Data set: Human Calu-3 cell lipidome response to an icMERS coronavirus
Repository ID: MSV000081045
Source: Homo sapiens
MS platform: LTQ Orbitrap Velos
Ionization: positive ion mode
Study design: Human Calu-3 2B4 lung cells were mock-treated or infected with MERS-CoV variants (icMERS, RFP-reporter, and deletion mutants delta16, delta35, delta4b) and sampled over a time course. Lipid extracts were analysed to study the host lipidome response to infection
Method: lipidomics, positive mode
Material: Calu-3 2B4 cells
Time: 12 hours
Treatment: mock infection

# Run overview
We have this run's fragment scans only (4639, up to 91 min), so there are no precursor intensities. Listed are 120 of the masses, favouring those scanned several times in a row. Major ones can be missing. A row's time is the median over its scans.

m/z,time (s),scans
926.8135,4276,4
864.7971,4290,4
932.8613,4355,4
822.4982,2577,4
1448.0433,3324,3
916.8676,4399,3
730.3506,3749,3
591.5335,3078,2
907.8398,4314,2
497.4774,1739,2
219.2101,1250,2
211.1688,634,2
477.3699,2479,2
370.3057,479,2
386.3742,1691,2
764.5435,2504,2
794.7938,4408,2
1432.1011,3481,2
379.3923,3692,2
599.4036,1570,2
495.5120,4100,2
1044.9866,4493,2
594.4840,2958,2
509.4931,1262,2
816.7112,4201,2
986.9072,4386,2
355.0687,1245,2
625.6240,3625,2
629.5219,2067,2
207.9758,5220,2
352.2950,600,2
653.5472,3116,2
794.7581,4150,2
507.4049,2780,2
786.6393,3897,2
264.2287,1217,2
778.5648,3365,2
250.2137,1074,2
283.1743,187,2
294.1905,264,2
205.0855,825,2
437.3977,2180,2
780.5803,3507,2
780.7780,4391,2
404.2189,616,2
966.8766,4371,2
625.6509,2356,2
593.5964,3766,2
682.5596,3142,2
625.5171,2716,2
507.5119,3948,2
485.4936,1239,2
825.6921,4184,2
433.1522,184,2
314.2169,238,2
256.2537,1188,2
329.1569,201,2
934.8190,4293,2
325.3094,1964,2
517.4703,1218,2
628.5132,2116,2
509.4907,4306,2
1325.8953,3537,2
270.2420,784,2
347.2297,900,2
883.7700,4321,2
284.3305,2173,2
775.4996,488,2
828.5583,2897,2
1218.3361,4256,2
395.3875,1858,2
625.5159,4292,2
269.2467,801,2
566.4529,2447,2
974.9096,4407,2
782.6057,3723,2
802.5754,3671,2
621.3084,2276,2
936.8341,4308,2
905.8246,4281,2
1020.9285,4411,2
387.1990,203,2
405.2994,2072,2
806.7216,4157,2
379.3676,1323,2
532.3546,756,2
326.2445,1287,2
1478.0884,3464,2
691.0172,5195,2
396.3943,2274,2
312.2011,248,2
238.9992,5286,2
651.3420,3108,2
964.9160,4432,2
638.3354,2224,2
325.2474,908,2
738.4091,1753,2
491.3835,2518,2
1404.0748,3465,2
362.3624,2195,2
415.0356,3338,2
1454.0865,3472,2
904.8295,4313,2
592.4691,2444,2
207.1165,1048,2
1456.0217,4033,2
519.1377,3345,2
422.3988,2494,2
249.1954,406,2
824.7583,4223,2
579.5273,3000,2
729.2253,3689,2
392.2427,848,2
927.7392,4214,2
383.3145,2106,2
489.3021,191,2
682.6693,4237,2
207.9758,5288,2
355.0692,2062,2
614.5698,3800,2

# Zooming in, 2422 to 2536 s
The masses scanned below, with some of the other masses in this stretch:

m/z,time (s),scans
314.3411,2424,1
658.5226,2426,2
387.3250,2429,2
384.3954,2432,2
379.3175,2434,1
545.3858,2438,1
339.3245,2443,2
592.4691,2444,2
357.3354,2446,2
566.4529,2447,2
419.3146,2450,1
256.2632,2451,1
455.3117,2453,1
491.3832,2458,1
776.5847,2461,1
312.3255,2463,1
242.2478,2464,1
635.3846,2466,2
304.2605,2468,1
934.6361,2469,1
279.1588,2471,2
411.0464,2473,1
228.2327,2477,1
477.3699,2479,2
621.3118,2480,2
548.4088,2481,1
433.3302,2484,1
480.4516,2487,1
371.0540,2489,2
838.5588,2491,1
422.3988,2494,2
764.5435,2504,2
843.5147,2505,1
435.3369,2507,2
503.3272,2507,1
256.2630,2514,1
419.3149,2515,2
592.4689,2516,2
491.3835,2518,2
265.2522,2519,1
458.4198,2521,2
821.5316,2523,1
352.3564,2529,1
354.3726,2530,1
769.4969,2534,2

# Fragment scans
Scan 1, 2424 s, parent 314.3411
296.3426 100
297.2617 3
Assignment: Tentative composition C20H44NO+. A better scan would help confirm this.

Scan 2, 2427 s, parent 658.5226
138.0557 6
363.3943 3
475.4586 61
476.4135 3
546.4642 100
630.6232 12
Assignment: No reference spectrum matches. No formula scored well. By mass alone: 138.0557 C7H8NO2+.

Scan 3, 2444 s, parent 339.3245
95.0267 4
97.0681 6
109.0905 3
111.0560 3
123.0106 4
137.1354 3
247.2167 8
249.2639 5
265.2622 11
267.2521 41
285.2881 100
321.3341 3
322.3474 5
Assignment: Composition C22H43O2+; not identified further. A better scan would help confirm this.

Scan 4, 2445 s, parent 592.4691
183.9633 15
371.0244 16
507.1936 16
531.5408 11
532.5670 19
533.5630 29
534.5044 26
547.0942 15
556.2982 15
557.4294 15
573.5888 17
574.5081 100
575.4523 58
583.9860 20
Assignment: Composition C32H67NO6P+; not identified further. A better scan would help confirm this. Some main peaks are unassigned, so the spectrum may be mixed.

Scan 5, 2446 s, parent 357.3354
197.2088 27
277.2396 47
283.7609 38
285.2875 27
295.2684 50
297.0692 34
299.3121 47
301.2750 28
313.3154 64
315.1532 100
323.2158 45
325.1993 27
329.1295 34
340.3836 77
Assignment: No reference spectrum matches. No formula scored well. Mass differences fit C4H8 to 301.2750.

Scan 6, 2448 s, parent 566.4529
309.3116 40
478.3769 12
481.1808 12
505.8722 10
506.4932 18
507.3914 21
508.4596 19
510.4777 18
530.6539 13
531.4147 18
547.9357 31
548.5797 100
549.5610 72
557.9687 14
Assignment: Composition C30H65NO6P+; not identified further. A better scan would help confirm this.

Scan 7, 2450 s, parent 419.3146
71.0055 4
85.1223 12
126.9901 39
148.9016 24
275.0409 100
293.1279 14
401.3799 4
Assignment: Tentative composition C26H43O4+. A better scan would help confirm this. Some main peaks are unassigned, so the spectrum may be mixed.

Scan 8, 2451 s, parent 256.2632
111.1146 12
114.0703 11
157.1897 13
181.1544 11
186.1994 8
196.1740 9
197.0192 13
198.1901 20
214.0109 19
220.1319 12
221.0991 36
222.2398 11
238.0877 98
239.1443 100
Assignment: Tentative composition C16H34NO+. A better scan would help confirm this. Some main peaks are unassigned, so the spectrum may be mixed.

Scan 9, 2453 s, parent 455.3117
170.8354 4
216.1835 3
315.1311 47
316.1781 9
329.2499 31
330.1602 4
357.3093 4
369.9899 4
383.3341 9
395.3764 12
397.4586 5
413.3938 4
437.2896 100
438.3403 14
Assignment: Tentative composition C27H44NaO4+. A better scan would help confirm this.

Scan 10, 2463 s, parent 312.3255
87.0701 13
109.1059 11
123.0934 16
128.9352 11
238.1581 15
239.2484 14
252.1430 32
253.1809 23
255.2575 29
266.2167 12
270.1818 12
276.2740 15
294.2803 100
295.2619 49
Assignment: Tentative composition C20H42NO+. A better scan would help confirm this. Some main peaks are unassigned, so the spectrum may be mixed.

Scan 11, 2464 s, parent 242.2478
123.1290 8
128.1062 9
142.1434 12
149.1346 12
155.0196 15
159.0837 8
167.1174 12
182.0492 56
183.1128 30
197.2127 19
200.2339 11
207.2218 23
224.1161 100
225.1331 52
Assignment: Tentative composition C15H32NO+. A better scan would help confirm this. Some main peaks are unassigned, so the spectrum may be mixed.

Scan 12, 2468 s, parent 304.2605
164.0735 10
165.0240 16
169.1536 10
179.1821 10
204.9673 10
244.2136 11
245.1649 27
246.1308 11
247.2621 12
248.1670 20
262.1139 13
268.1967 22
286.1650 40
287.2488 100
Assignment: Composition C18H35NNaO+; not identified further. Another ion of the same compound would help confirm this. Some main peaks are unassigned, so the spectrum may be mixed.

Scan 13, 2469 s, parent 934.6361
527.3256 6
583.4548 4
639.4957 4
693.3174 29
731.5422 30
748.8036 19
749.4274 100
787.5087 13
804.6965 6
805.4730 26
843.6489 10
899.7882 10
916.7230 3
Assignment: Tentative composition C56H88NO10+. A better scan would help confirm this.

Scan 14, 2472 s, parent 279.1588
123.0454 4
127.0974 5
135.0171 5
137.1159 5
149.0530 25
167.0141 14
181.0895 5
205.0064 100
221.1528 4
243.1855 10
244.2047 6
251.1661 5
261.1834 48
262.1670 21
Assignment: Composition C16H23O4+; not identified further. A better scan would help confirm this. Some main peaks are unassigned, so the spectrum may be mixed.

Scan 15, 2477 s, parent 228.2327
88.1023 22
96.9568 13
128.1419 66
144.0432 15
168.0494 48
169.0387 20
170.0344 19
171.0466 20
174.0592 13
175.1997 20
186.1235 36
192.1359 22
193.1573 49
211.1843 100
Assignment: Tentative composition C14H30NO+. A better scan would help confirm this. Some main peaks are unassigned, so the spectrum may be mixed.

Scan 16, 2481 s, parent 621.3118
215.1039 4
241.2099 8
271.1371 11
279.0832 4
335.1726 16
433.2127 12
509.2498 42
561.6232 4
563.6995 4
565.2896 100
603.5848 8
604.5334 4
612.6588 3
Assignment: Composition C33H51O7P2+; not identified further. A better scan would help confirm this.

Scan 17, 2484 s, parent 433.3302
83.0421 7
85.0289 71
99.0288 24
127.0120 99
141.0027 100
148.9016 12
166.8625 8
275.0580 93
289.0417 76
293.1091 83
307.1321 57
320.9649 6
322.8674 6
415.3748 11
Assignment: Tentative composition C27H45O4+. Another ion of the same compound would help confirm this. Some main peaks are unassigned, so the spectrum may be mixed.

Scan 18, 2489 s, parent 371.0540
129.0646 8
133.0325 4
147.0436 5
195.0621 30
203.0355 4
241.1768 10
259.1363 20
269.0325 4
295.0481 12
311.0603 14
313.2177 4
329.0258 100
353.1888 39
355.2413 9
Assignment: Reads as metal adduct ion. A better scan would help confirm this.

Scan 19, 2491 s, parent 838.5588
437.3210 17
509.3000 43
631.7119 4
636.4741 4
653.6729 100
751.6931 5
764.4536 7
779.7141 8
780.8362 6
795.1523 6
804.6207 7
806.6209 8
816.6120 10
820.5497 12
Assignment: Tentative composition C46H81NO10P+. A better scan would help confirm this.

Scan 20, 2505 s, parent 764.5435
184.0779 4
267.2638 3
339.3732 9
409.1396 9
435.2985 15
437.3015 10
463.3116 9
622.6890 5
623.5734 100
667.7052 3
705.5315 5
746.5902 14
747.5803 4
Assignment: Tentative composition C40H79NO10P+. A better scan would help confirm this.

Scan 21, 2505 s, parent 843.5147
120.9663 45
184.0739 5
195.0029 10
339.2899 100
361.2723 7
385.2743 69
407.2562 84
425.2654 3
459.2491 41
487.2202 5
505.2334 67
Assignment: Tentative composition C46H77NaO10P+.
Peaks:
- 195.0029 = C3H9NaO6P+
- 339.2899 = C21H39O3+
- 361.2723 = C21H38NaO3+
- 385.2743 = C25H37O3+
- 459.2491 = C21H41NaO7P+

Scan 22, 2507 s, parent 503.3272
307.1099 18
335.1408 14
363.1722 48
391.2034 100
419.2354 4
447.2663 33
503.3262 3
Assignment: Tentatively bis(2,4-ditert-butylphenyl) ethyl phosphate, CCOP(=O)(Oc1ccc(C(C)(C)C)cc1C(C)(C)C)Oc1ccc(C(C)(C)C)cc1C(C)(C)C (C30H47O4P, [M+H]+).
Peaks:
- 307.1099 = C16H20O4P+ loss of C14H28
- 335.1408 = C18H24O4P+ loss of C12H24
- 363.1722 = C20H28O4P+ loss of C10H20
- 391.2034 = C22H32O4P+ loss of C8H16
- 447.2663 = C26H40O4P+ loss of C4H8
- 503.3262 = C30H48O4P+ (precursor)
Structure candidates for C30H47O4P [M+H]+, most likely first:
- bis(2,4-ditert-butylphenyl) ethyl phosphate, CCOP(=O)(Oc1ccc(C(C)(C)C)cc1C(C)(C)C)Oc1ccc(C(C)(C)C)cc1C(C)(C)C (66%)
- something else (34%)

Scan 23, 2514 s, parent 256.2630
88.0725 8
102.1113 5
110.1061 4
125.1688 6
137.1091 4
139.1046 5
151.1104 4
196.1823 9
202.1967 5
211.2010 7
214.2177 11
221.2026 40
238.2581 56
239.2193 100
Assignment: Tentative composition C16H34NO+. Some main peaks are unassigned, so the spectrum may be mixed.

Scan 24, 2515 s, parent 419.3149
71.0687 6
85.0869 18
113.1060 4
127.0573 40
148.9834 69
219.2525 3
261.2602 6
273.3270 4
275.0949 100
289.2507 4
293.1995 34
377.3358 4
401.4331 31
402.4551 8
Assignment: Composition C26H43O4+; not identified further. A better scan would help confirm this. Some main peaks are unassigned, so the spectrum may be mixed.

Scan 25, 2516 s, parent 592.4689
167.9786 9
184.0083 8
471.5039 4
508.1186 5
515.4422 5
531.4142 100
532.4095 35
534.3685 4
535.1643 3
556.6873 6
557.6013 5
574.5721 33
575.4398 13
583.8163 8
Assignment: Composition C32H67NO6P+; not identified further. A better scan would help confirm this.

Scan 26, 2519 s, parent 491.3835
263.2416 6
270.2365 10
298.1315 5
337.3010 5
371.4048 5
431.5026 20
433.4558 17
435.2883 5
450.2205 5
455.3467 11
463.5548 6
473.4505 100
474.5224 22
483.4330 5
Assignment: Tentative composition C29H51N2O4+. A better scan would help confirm this.

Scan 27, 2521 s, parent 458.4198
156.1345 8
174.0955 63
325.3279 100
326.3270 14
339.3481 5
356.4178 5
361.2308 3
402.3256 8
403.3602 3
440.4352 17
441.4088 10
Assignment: Composition C27H56NO4+; not identified further. A better scan would help confirm this. Some main peaks are unassigned, so the spectrum may be mixed.

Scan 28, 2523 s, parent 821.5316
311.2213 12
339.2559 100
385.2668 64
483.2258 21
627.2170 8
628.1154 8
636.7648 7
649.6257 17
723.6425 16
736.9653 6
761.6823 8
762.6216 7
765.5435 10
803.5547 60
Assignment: Tentative composition C46H78O10P+.

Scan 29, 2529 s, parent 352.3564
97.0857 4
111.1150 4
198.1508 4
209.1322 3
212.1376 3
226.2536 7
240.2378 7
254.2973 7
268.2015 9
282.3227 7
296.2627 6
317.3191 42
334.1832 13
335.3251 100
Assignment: Tentative composition C23H46NO+. A better scan would help confirm this.

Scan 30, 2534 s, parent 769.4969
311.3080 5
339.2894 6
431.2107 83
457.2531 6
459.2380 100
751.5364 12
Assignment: Tentative composition C40H75NaO10P+. Another ion of the same compound would help confirm this.

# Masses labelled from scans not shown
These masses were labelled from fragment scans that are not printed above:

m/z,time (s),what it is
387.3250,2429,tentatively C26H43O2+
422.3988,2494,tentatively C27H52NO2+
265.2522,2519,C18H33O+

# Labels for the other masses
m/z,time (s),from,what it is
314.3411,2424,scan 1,tentatively C20H44NO+
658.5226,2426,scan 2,unknown
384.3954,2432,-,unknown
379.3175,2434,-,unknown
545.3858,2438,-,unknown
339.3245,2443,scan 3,probably C22H43O2+
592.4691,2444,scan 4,probably C32H67NO6P+ (the spectrum may be mixed)
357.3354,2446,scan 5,unknown
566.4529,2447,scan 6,probably C30H65NO6P+
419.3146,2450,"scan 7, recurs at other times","tentatively C26H43O4+ (the spectrum may be mixed) (perhaps background, or a peak's tail)"
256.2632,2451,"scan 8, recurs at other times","tentatively C16H34NO+ (the spectrum may be mixed) (perhaps background, or a peak's tail)"
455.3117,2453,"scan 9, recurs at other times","tentatively C27H44NaO4+ (perhaps background, or a peak's tail)"
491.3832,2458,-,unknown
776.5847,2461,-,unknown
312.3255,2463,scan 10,tentatively C20H42NO+ (the spectrum may be mixed)
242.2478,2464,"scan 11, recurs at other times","tentatively C15H32NO+ (the spectrum may be mixed) (perhaps background, or a peak's tail)"
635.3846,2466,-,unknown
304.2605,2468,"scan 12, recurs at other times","probably C18H35NNaO+ (the spectrum may be mixed) (perhaps background, or a peak's tail)"
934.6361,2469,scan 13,tentatively C56H88NO10+
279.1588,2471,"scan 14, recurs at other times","probably C16H23O4+ (the spectrum may be mixed) (perhaps background, or a peak's tail)"
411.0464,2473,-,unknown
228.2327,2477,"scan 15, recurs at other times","tentatively C14H30NO+ (the spectrum may be mixed) (perhaps background, or a peak's tail)"
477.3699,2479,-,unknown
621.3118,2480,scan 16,probably C33H51O7P2+
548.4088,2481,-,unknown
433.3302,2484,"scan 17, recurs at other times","tentatively C27H45O4+ (the spectrum may be mixed) (perhaps background, or a peak's tail)"
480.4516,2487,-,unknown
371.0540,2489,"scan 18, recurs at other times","probably a metal adduct ion (perhaps background, or a peak's tail)"
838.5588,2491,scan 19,tentatively C46H81NO10P+
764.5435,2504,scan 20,tentatively C40H79NO10P+
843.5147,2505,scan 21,tentatively C46H77NaO10P+
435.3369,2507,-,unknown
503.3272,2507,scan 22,"tentatively bis(2,4-ditert-butylphenyl) ethyl phosphate, C30H47O4P [M+H]+, usually a lab contaminant"
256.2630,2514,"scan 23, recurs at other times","tentatively C16H34NO+ (the spectrum may be mixed) (perhaps background, or a peak's tail)"
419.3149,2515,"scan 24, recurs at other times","probably C26H43O4+ (the spectrum may be mixed) (perhaps background, or a peak's tail)"
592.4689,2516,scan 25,probably C32H67NO6P+
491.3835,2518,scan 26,tentatively C29H51N2O4+
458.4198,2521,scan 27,probably C27H56NO4+ (the spectrum may be mixed)
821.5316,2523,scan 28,tentatively C46H78O10P+
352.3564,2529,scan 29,tentatively C23H46NO+
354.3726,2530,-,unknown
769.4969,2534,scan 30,tentatively C40H75NaO10P+